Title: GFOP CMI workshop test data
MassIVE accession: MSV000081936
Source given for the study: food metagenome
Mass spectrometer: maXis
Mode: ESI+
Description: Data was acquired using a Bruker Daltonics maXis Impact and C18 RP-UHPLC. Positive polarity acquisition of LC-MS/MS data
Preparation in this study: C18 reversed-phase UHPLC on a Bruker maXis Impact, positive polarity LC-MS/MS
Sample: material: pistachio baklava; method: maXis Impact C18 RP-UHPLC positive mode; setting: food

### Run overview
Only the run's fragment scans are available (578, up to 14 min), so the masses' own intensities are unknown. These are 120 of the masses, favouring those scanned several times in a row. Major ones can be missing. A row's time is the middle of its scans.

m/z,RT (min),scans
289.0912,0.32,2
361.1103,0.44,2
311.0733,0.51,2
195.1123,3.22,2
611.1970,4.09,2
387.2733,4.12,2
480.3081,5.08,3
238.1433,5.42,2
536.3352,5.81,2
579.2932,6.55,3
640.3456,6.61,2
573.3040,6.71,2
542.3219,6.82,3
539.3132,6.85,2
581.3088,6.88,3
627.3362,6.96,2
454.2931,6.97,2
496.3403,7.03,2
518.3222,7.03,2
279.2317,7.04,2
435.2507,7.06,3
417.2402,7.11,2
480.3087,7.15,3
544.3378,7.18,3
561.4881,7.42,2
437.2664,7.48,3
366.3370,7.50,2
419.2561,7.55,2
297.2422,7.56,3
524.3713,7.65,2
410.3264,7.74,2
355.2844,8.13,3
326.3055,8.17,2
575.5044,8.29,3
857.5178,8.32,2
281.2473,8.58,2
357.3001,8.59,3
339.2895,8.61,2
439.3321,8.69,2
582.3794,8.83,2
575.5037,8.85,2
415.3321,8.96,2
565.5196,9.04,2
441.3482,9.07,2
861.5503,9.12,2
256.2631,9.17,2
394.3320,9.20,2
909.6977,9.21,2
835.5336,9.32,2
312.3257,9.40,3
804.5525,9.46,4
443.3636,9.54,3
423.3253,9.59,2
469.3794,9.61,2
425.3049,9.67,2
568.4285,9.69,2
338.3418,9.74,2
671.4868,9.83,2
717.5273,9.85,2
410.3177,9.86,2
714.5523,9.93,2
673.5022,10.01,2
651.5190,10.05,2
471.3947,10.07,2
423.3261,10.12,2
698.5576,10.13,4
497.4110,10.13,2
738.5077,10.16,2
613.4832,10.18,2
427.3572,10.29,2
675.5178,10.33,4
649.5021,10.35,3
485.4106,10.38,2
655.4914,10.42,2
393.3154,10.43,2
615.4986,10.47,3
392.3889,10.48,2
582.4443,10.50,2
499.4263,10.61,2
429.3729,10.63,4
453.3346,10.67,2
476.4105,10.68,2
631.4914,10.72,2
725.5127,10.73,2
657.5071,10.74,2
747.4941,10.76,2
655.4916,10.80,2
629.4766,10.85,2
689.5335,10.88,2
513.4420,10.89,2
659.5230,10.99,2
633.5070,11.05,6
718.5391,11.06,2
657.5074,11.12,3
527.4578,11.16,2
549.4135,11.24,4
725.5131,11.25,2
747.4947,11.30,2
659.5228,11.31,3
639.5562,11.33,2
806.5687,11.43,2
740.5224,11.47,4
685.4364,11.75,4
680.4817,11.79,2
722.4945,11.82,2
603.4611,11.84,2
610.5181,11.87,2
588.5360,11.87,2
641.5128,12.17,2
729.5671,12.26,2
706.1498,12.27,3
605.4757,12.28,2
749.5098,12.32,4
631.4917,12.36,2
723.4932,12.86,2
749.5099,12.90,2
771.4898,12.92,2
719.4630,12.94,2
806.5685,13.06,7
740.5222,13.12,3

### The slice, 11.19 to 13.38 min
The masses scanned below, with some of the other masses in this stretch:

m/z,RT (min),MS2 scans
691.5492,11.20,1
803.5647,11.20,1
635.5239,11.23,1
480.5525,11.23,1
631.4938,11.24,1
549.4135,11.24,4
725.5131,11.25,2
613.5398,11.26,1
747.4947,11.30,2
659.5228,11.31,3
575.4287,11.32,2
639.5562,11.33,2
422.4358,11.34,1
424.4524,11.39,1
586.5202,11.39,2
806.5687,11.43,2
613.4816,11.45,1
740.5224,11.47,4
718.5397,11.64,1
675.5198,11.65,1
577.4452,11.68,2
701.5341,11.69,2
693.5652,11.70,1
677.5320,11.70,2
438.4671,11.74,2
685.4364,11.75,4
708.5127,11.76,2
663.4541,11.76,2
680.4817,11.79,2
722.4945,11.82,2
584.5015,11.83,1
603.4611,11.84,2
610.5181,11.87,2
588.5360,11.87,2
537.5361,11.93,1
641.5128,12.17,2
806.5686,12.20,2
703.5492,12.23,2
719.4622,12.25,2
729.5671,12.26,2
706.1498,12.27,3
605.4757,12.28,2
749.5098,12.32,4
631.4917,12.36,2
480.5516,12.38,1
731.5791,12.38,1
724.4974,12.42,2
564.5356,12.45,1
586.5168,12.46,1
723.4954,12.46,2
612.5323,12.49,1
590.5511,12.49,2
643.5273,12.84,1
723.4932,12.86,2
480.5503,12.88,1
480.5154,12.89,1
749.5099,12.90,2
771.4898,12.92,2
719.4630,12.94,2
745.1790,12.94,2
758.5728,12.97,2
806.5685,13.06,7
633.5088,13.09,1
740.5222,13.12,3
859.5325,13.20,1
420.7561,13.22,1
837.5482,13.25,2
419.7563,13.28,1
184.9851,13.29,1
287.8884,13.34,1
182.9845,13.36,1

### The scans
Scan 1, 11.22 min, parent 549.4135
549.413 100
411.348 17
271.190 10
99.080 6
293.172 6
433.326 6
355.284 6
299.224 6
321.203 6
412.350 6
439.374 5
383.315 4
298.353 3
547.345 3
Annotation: Best ion formula, uncertain: C31H58NaO6+.
Annotated peaks: 99.080 = C6H11O+; 271.190 = C15H27O4+; 293.172 = C15H26NaO4+; 321.203 = C17H30NaO4+; 355.284 = C21H39O4+; 383.315 = C23H43O4+; 411.348 = C25H47O4+; 433.326 = C25H46NaO4+; 439.374 = C25H52NaO4+; 549.413 = C31H58NaO6+ precursor

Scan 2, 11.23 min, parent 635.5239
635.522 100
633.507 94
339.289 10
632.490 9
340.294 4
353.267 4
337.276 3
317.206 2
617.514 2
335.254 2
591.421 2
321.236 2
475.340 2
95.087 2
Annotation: Composition C37H72NaO6+; not identified further. This ion alone may not settle the call.

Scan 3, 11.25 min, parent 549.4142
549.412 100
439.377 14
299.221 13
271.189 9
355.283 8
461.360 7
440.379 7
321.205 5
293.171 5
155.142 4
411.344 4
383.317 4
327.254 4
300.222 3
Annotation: Best ion formula, uncertain: C31H58NaO6+.
Annotated peaks: 155.142 = C10H19O+; 293.171 = C15H26NaO4+; 299.221 = C17H31O4+; 383.317 = C23H43O4+; 439.377 = C27H51O4+; 549.412 = C31H58NaO6+ precursor

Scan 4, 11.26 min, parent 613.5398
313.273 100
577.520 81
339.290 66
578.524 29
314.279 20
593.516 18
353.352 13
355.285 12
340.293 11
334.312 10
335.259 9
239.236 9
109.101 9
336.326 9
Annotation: Tentatively CCCCCCCCCCCCCCCC(=O)OC(CCCCCCCCCCC)CCCCCC(=O)OCC(O)CO or a related isomer (C37H72O6, [M+H]+).
Annotated peaks: 109.101 = C8H13+; 239.236 = C16H31O+; 313.273 = C19H37O3+; 335.259 = C21H35O3+; 339.290 = C21H39O3+; 355.285 = C21H39O4+; 577.520 = C37H69O4+

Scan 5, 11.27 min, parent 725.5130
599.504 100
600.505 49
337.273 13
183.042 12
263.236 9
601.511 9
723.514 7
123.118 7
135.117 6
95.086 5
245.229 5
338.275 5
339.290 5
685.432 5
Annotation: C41H74O8P+; most likely C41H73O8P as [M+H]+. No structure assigned.
Annotated peaks: 95.086 = C7H11+; 135.117 = C10H15+; 263.236 = C18H31O+; 337.273 = C21H37O3+; 339.290 = C21H39O3+; 599.504 = C39H67O4+

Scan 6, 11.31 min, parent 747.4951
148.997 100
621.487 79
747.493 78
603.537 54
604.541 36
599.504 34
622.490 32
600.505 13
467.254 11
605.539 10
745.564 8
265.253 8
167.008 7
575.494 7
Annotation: Comes out with scan 5, and the two masses fit one molecule, C41H73O8P, as [M+H]+ there and [M+Na]+ here. So this ion is probably C41H73NaO8P+.
Annotated peaks: 148.997 = C2H7NaO4P+; 167.008 = C2H9NaO5P+; 265.253 = C18H33O+; 599.504 = C39H67O4+; 603.537 = C39H71O4+; 747.493 = C41H73NaO8P+ precursor

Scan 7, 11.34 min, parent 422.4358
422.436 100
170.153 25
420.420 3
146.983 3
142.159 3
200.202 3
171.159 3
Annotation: Composition C28H56NO+; not identified further.
Annotated peaks: 142.159 = C9H20N+; 170.153 = C10H20NO+; 422.436 = C28H56NO+ precursor
Possible structures for C28H55NO [M+H]+ (probability): 0.12 N-octadecyldec-9-enamide, C=CCCCCCCCC(=O)NCCCCCCCCCCCCCCCCCC; 0.03 2-methyl-N-octadecylnon-8-enamide, C=CCCCCCC(C)C(=O)NCCCCCCCCCCCCCCCCCC; 0.85 none of these

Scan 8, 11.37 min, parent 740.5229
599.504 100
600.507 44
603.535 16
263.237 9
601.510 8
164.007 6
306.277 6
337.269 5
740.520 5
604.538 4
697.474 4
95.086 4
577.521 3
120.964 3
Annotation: Fragments are those of a phosphatidylethanolamine. Mass fits PE 36:4, C41H74NO8P, as [M+H]+.
Annotated peaks: 263.237 = C18H31O+; 306.277 = C20H36NO+; 599.504 = C39H67O4+; 603.535 = C39H71O4+; 740.520 = C41H75NO8P+ precursor

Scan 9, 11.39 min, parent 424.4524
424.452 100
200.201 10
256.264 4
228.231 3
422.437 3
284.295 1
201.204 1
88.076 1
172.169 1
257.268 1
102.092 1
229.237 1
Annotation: C28H58NO+; most likely C28H57NO as [M+H]+. No structure assigned. Class: Fatty Acyls.
Annotated peaks: 88.076 = C4H10NO+; 102.092 = C5H12NO+; 172.169 = C10H22NO+; 200.201 = C12H26NO+; 228.231 = C14H30NO+; 256.264 = C16H34NO+; 284.295 = C18H38NO+; 424.452 = C28H58NO+ precursor
Possible structures for C28H57NO [M+H]+ (probability): 0.46 N-hexadecyldodecanamide, CCCCCCCCCCCCCCCCNC(=O)CCCCCCCCCCC; 0.14 N-dodecylhexadecanamide, CCCCCCCCCCCCCCCC(=O)NCCCCCCCCCCCC; 0.07 N-octadecyldecanamide, CCCCCCCCCCCCCCCCCCNC(=O)CCCCCCCCC; 0.04 N-octylicosanamide, CCCCCCCCCCCCCCCCCCCC(=O)NCCCCCCCC; 0.03 N-tetradecyltetradecanamide, CCCCCCCCCCCCCCNC(=O)CCCCCCCCCCCCC; 0.26 none of these

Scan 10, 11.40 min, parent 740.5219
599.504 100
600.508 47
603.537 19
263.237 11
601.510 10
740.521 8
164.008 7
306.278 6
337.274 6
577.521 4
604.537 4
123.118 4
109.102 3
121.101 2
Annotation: [M+H]+ of PE 36:4, C41H74NO8P (rule-based lipid annotation).
Annotated peaks: 263.237 = C18H31O+; 306.278 = C20H36NO+; 337.274 = C21H37O3+; 599.504 = C39H67O4+; 740.521 = C41H75NO8P+ precursor

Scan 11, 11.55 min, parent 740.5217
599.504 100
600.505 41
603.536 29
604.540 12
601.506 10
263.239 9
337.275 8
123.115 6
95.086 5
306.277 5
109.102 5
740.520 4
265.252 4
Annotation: Lipid: PE 36:4 (C41H74NO8P, [M+H]+).
Annotated peaks: 95.086 = C7H11+; 109.102 = C8H13+; 265.252 = C18H33O+; 306.277 = C20H36NO+; 337.275 = C21H37O3+; 599.504 = C39H67O4+; 603.536 = C39H71O4+; 740.520 = C41H75NO8P+ precursor

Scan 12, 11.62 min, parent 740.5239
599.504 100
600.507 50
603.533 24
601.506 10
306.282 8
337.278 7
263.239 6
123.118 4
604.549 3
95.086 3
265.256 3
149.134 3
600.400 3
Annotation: [M+H]+ of PE 36:4, C41H74NO8P (rule-based lipid annotation).
Annotated peaks: 599.504 = C39H67O4+; 603.533 = C39H71O4+

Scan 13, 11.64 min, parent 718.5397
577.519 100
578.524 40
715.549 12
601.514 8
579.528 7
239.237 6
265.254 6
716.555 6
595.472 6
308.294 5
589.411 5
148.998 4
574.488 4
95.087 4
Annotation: Lipid: PE 34:1 (C39H76NO8P, [M+H]+).
Annotated peaks: 239.237 = C16H31O+; 308.294 = C20H38NO+; 577.519 = C37H69O4+

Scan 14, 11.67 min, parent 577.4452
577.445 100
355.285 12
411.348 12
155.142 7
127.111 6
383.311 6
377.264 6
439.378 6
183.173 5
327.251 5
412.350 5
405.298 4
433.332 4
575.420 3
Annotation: C33H62NaO6+; most likely C33H62O6 as [M+Na]+. No structure assigned. Class: Glycerolipids.
Annotated peaks: 127.111 = C8H15O+; 155.142 = C10H19O+; 355.285 = C21H39O4+; 377.264 = C21H38NaO4+; 383.311 = C21H44NaO4+; 405.298 = C23H42NaO4+; 411.348 = C25H47O4+; 439.378 = C27H51O4+; 577.445 = C33H62NaO6+ precursor

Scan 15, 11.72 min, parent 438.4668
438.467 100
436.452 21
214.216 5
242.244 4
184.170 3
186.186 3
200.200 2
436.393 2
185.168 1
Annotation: Best ion formula, uncertain: C29H60NO+.

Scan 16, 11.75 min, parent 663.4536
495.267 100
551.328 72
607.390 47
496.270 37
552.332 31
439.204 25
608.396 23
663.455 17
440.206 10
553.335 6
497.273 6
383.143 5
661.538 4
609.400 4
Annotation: Neutral formula C42H63O4P ([M+H]+); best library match Tris(2,4-di-tert-butylphenyl)phosphate, SMILES CC(C)(C)c1ccc(OP(=O)(Oc2ccc(C(C)(C)C)cc2C(C)(C)C)Oc2ccc(C(C)(C)C)cc2C(C)(C)C)c(C(C)(C)C)c1. Class: Organic acids and derivatives > Organic phosphoric acids and derivatives.
Annotated peaks: 439.204 = C26H32O4P+; 495.267 = C30H40O4P+; 551.328 = C34H48O4P+; 607.390 = C38H56O4P+; 663.455 = C42H64O4P+ precursor

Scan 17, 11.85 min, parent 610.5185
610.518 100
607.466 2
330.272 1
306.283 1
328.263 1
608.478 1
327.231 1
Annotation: Composition C38H69NNaO3+; not identified further. This ion alone may not settle the call.

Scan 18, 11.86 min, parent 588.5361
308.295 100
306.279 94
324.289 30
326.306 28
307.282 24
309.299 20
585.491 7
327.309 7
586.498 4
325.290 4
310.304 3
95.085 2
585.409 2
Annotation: C38H70NO3+; most likely C38H69NO3 as [M+H]+. No structure assigned. Class: Fatty Acyls.
Annotated peaks: 306.279 = C20H36NO+; 308.295 = C20H38NO+; 324.289 = C20H38NO2+; 326.306 = C20H40NO2+
Possible structures for C38H69NO3 [M+H]+ (probability): 0.19 CCCCCC=CCC=CCCCCCCCC(=O)NCCOC(=O)CCCCCCCC=CCCCCCCCC (in silico); 0.81 none of these

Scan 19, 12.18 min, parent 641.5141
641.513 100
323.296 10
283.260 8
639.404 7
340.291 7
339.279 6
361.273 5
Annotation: Best ion formula, uncertain: C39H70NaO5+. A better scan would help confirm this.

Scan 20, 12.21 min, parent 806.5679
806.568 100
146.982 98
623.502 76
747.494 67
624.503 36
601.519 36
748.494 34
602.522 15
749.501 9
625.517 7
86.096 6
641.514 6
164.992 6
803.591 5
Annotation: Best ion formula, uncertain: C44H82NNaO8P+. Class: Glycerophospholipids.
Annotated peaks: 86.096 = C5H12N+; 146.982 = C2H5NaO4P+; 164.992 = C2H7NaO5P+; 601.519 = C39H69O4+; 747.494 = C41H73NaO8P+; 806.568 = C44H82NNaO8P+ precursor

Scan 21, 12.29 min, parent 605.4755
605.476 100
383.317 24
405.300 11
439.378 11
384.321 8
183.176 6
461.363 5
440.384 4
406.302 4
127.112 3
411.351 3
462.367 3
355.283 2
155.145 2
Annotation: Fragments with one fitting formula: 127.112 C8H15O+.

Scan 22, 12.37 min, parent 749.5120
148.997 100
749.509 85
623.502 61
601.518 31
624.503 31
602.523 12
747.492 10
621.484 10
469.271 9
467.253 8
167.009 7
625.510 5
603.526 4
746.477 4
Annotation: C41H75NaO8P+; most likely C41H75O8P as [M+Na]+. No structure assigned.
Annotated peaks: 148.997 = C2H7NaO4P+; 469.271 = C25H42O6P+; 749.509 = C41H75NaO8P+ precursor

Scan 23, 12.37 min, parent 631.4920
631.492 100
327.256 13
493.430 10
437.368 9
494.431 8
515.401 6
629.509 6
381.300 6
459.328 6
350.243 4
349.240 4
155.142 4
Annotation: Best ion formula, uncertain: C37H68NaO6+. A better scan would help confirm this.

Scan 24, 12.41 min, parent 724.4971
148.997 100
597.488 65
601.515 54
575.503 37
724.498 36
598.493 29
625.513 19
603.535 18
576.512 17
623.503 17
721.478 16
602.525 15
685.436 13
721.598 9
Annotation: Unknown.

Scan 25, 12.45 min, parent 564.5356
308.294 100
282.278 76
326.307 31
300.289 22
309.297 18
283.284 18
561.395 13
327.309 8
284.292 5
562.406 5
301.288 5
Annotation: C36H70NO3+; most likely C36H69NO3 as [M+H]+. No structure assigned. Class: Fatty Acyls.
Annotated peaks: 282.278 = C18H36NO+; 300.289 = C18H38NO2+; 301.288 = C22H37+; 308.294 = C20H38NO+
Possible structures for C36H69NO3 [M+H]+ (probability): 0.10 CCCCCCCCC=CCCCCCCCC(=O)OCCNC(=O)CCCCCCCCCCCCCCC (in silico); 0.09 CCCCCCCCC=CCCCCCCCC(=O)NCCOC(=O)CCCCCCCCCCCCCCC (in silico); 0.05 N-hexadecanoyl-N-(2-hydroxyethyl)octadec-9-enamide, CCCCCCCCC=CCCCCCCCC(=O)N(CCO)C(=O)CCCCCCCCCCCCCCC; 0.76 none of these

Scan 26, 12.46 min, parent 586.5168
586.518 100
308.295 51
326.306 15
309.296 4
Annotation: Elutes with scan 25, and together they fit one molecule, C36H69NO3, as [M+H]+ there and [M+Na]+ here. The ion is then C36H69NNaO3+.
Annotated peaks: 308.295 = C20H38NO+; 326.306 = C20H40NO2+; 586.518 = C36H69NNaO3+ precursor

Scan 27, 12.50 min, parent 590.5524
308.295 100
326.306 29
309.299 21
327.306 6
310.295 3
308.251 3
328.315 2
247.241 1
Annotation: Tentatively 2-[(9Z)-octadecenoylamino]ethyl (9Z)-octadecenoate, CCCCCCCCC=CCCCCCCCC(=O)NCCOC(=O)CCCCCCCC=CCCCCCCCC or a related isomer (C38H71NO3, [M+H]+). Class: Fatty Acyls.
Annotated peaks: 308.295 = C20H38NO+; 326.306 = C20H40NO2+

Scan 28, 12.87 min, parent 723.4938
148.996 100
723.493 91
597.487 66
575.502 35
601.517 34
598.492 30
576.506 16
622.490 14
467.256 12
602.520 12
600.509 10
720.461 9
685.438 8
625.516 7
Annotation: C39H73NaO8P+; most likely C39H73O8P as [M+Na]+. No structure assigned. Class: Glycerophospholipids.
Annotated peaks: 148.996 = C2H7NaO4P+; 601.517 = C37H70NaO4+; 625.516 = C39H70NaO4+; 723.493 = C39H73NaO8P+ precursor

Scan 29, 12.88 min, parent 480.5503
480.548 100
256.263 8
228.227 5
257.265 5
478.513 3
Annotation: Best ion formula, uncertain: C33H70N+.

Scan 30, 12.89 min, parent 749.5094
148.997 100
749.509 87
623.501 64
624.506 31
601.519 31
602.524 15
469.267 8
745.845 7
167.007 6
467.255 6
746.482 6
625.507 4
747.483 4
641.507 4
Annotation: C41H75NaO8P+; most likely C41H75O8P as [M+Na]+. No structure assigned.
Annotated peaks: 148.997 = C2H7NaO4P+; 167.007 = C2H9NaO5P+; 469.267 = C23H43NaO6P+; 601.519 = C39H69O4+; 749.509 = C41H75NaO8P+ precursor

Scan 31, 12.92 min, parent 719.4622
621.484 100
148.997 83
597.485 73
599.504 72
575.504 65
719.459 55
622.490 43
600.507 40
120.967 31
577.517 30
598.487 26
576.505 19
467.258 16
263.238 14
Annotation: C39H69NaO8P+; most likely C39H69O8P as [M+Na]+. No structure assigned.
Annotated peaks: 148.997 = C2H7NaO4P+; 575.504 = C37H67O4+; 577.517 = C37H69O4+; 597.485 = C37H66NaO4+; 621.484 = C39H66NaO4+; 622.490 = C39H67NaO4+•; 719.459 = C39H69NaO8P+ precursor

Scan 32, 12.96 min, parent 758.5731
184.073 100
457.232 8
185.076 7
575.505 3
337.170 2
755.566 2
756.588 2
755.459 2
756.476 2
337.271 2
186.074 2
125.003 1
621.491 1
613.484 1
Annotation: Level 3: PC 34:2 | C42H80NO8P | [M+H]+.
Annotated peaks: 184.073 = C5H15NO4P+

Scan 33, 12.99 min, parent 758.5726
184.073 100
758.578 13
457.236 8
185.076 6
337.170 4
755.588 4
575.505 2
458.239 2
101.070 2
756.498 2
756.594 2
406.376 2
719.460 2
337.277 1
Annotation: PC 34:2, C42H80NO8P, [M+H]+; phosphatidylcholine by its class-specific fragments.
Annotated peaks: 184.073 = C5H15NO4P+

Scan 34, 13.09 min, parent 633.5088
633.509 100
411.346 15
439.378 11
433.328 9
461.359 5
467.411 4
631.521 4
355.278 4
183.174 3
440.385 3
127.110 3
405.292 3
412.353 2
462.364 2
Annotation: C37H70NaO6+; most likely C37H70O6 as [M+Na]+. No structure assigned. Class: Glycerolipids.
Annotated peaks: 183.174 = C12H23O+; 433.328 = C25H46NaO4+; 439.378 = C27H51O4+; 461.359 = C27H50NaO4+; 633.509 = C37H70NaO6+ precursor

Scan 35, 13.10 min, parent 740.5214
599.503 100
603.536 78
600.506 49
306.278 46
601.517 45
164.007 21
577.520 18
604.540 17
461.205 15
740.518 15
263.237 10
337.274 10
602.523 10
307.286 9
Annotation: C41H75NO8P+; most likely C41H74NO8P as [M+H]+. No structure assigned. Class: Glycerophospholipids.
Annotated peaks: 263.237 = C18H31O+; 306.278 = C20H36NO+; 337.274 = C21H37O3+; 577.520 = C37H69O4+; 599.503 = C39H67O4+; 601.517 = C39H69O4+; 603.536 = C39H71O4+; 740.518 = C41H75NO8P+ precursor

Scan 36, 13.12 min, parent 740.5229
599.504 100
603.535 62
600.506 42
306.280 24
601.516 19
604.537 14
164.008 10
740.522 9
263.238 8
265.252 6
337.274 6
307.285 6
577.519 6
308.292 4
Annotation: phosphatidylethanolamine; PE 36:4; C41H74NO8P; [M+H]+.
Annotated peaks: 263.238 = C18H31O+; 265.252 = C18H33O+; 306.280 = C20H36NO+; 337.274 = C21H37O3+; 577.519 = C37H69O4+; 599.504 = C39H67O4+; 601.516 = C39H69O4+; 603.535 = C39H71O4+; 740.522 = C41H75NO8P+ precursor

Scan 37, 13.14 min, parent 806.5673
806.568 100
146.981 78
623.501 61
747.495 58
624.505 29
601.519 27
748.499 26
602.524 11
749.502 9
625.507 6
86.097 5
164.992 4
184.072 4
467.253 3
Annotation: Best ion formula, uncertain: C44H82NNaO8P+. Class: Glycerophospholipids.
Annotated peaks: 86.097 = C5H12N+; 146.981 = C2H5NaO4P+; 164.992 = C2H7NaO5P+; 601.519 = C39H69O4+; 747.495 = C41H73NaO8P+; 806.568 = C44H82NNaO8P+ precursor

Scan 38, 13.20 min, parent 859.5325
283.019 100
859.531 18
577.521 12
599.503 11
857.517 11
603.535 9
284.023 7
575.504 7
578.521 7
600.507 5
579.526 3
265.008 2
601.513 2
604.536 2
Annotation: C43H81NaO13P+; most likely C43H81O13P as [M+Na]+. No structure assigned. Class: Glycerophospholipids.
Annotated peaks: 283.019 = C6H13NaO9P+; 575.504 = C37H67O4+; 577.521 = C37H69O4+; 603.535 = C39H71O4+; 859.531 = C43H81NaO13P+ precursor

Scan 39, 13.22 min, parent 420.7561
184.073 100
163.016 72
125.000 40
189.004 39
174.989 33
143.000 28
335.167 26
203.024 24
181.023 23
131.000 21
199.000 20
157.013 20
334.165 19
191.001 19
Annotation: Fragments with one fitting formula: 157.013 C6H5O5+.

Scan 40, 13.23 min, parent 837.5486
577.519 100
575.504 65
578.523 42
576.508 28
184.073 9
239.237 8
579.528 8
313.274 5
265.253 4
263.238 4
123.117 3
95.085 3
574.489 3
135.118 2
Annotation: Elutes with scan 38, and the two masses fit one molecule, C43H81O13P, as [M+Na]+ there and [M+H]+ here. So this ion is probably C43H82O13P+.
Annotated peaks: 239.237 = C16H31O+; 265.253 = C18H33O+; 313.274 = C19H37O3+; 575.504 = C37H67O4+; 577.519 = C37H69O4+

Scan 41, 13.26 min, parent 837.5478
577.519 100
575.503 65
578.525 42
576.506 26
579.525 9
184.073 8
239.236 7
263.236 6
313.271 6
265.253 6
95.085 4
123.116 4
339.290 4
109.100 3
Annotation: Comes out with scan 38, and the two masses fit one molecule, C43H81O13P, as [M+Na]+ there and [M+H]+ here. The ion is then C43H82O13P+.
Annotated peaks: 95.085 = C7H11+; 123.116 = C9H15+; 239.236 = C16H31O+; 263.236 = C18H31O+; 265.253 = C18H33O+; 575.503 = C37H67O4+; 577.519 = C37H69O4+

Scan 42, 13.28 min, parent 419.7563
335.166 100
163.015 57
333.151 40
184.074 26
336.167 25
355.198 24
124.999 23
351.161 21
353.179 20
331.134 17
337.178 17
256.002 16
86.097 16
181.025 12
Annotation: Fragments with one fitting formula: 86.097 C5H12N+.

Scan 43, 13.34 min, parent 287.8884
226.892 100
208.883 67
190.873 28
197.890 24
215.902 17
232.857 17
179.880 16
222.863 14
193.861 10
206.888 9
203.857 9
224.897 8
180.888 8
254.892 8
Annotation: Likely inorganic or metal-containing ion.

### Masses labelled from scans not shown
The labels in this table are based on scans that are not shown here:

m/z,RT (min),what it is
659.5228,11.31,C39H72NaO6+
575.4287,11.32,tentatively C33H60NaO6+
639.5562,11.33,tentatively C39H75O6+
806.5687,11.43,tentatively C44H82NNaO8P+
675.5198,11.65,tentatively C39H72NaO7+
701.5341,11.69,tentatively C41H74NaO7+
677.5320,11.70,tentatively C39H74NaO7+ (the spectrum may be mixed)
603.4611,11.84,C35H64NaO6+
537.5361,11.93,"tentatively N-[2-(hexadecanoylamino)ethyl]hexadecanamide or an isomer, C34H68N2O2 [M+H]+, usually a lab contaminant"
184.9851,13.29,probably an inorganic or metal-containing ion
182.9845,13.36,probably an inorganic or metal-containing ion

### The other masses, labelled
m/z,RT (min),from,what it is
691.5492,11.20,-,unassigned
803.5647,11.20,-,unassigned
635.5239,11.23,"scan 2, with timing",probably [M+Na]+ of the molecule that gives 613.5398 (C37H72O6)
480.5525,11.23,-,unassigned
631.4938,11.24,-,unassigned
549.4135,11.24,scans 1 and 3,tentatively C31H58NaO6+
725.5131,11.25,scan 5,probably C41H73O8P [M+H]+
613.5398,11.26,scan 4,"tentatively CCCCCCCCCCCCCCCC(=O)OC(CCCCCCCCCCC)CCCCCC(=O)OCC(O)CO or an isomer, C37H72O6 [M+H]+"
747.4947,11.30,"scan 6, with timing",probably [M+Na]+ of the molecule that gives 725.5131 (C41H73O8P)
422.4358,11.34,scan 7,C28H56NO+
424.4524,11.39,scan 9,probably C28H57NO [M+H]+
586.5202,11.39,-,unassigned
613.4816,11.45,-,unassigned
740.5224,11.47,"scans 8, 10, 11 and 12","PE 36:4, C41H74NO8P [M+H]+"
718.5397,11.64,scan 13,"PE 34:1, C39H76NO8P [M+H]+"
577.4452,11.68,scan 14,probably C33H62O6 [M+Na]+
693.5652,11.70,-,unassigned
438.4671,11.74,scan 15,tentatively C29H60NO+
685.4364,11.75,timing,"probably [M+Na]+ of the molecule that gives 663.4541 (putatively Tris(2,4-di-tert-butylphenyl)phosphate), usually a lab contaminant"
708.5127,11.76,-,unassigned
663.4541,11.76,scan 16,"putatively Tris(2,4-di-tert-butylphenyl)phosphate, C42H63O4P [M+H]+, usually a lab contaminant"
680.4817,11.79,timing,"probably [M+NH4]+ of the molecule that gives 663.4541 (putatively Tris(2,4-di-tert-butylphenyl)phosphate), usually a lab contaminant"
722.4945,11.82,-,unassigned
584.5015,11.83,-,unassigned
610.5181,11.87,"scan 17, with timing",probably [M+Na]+ of the molecule that gives 588.5360 (C38H69NO3)
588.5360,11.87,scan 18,probably C38H69NO3 [M+H]+
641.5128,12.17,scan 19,tentatively C39H70NaO5+
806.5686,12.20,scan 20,tentatively C44H82NNaO8P+
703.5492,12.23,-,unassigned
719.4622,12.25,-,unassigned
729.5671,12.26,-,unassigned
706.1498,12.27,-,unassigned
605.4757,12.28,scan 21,unassigned
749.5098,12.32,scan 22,probably C41H75O8P [M+Na]+
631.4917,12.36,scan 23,tentatively C37H68NaO6+
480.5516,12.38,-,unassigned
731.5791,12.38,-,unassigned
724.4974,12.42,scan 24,unassigned
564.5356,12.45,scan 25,probably C36H69NO3 [M+H]+
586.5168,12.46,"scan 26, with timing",probably [M+Na]+ of the molecule that gives 564.5356 (C36H69NO3)
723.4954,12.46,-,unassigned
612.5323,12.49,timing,probably [M+Na]+ of the molecule that gives 590.5511 (C38H71NO3)
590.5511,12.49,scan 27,"tentatively 2-[(9Z)-octadecenoylamino]ethyl (9Z)-octadecenoate or an isomer, C38H71NO3 [M+H]+"
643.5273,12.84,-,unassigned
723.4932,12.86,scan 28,probably C39H73O8P [M+Na]+
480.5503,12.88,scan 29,tentatively C33H70N+
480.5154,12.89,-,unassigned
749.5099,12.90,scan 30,probably C41H75O8P [M+Na]+
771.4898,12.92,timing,probably [M+2Na-H]+ of the molecule that gives 749.5099 (C41H75O8P)
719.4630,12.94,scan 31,probably C39H69O8P [M+Na]+
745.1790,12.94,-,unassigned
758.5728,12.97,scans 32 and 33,"PC 34:2, C42H80NO8P [M+H]+"
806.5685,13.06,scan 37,tentatively C44H82NNaO8P+
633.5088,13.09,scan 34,probably C37H70O6 [M+Na]+
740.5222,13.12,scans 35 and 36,"PE 36:4, C41H74NO8P [M+H]+"
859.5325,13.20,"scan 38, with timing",probably [M+Na]+ of the molecule that gives 837.5482 (C43H81O13P)
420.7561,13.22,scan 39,unassigned
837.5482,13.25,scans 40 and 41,probably C43H81O13P [M+H]+
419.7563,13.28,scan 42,unassigned
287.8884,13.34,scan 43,probably an inorganic or metal-containing ion

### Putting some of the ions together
- At 11.25 min, 2 masses probably come from one molecule, C41H73O8P: 725.5131 [M+H]+ and 747.4947 [M+Na]+.
- At 11.26 min, 2 masses probably come from one molecule, tentatively CCCCCCCCCCCCCCCC(=O)OC(CCCCCCCCCCC)CCCCCC(=O)OCC(O)CO or an isomer (C37H72O6): 613.5398 [M+H]+ and 635.5239 [M+Na]+.
- At 11.76 min, 3 masses probably come from one molecule, putatively Tris(2,4-di-tert-butylphenyl)phosphate (C42H63O4P), usually a lab contaminant: 663.4541 [M+H]+, 685.4364 [M+Na]+ and 680.4817 [M+NH4]+.
- At 11.87 min, 2 masses probably come from one molecule, C38H69NO3: 588.5360 [M+H]+ and 610.5181 [M+Na]+.
- At 12.45 min, 2 masses probably come from one molecule, C36H69NO3: 564.5356 [M+H]+ and 586.5168 [M+Na]+.
- At 12.49 min, 2 masses probably come from one molecule, tentatively 2-[(9Z)-octadecenoylamino]ethyl (9Z)-octadecenoate or an isomer (C38H71NO3): 590.5511 [M+H]+ and 612.5323 [M+Na]+.
- At 12.90 min, 2 masses probably come from one molecule, C41H75O8P: 749.5099 [M+Na]+ and 771.4898 [M+2Na-H]+.
- At 13.25 min, 2 masses probably come from one molecule, C43H81O13P: 837.5482 [M+H]+ and 859.5325 [M+Na]+.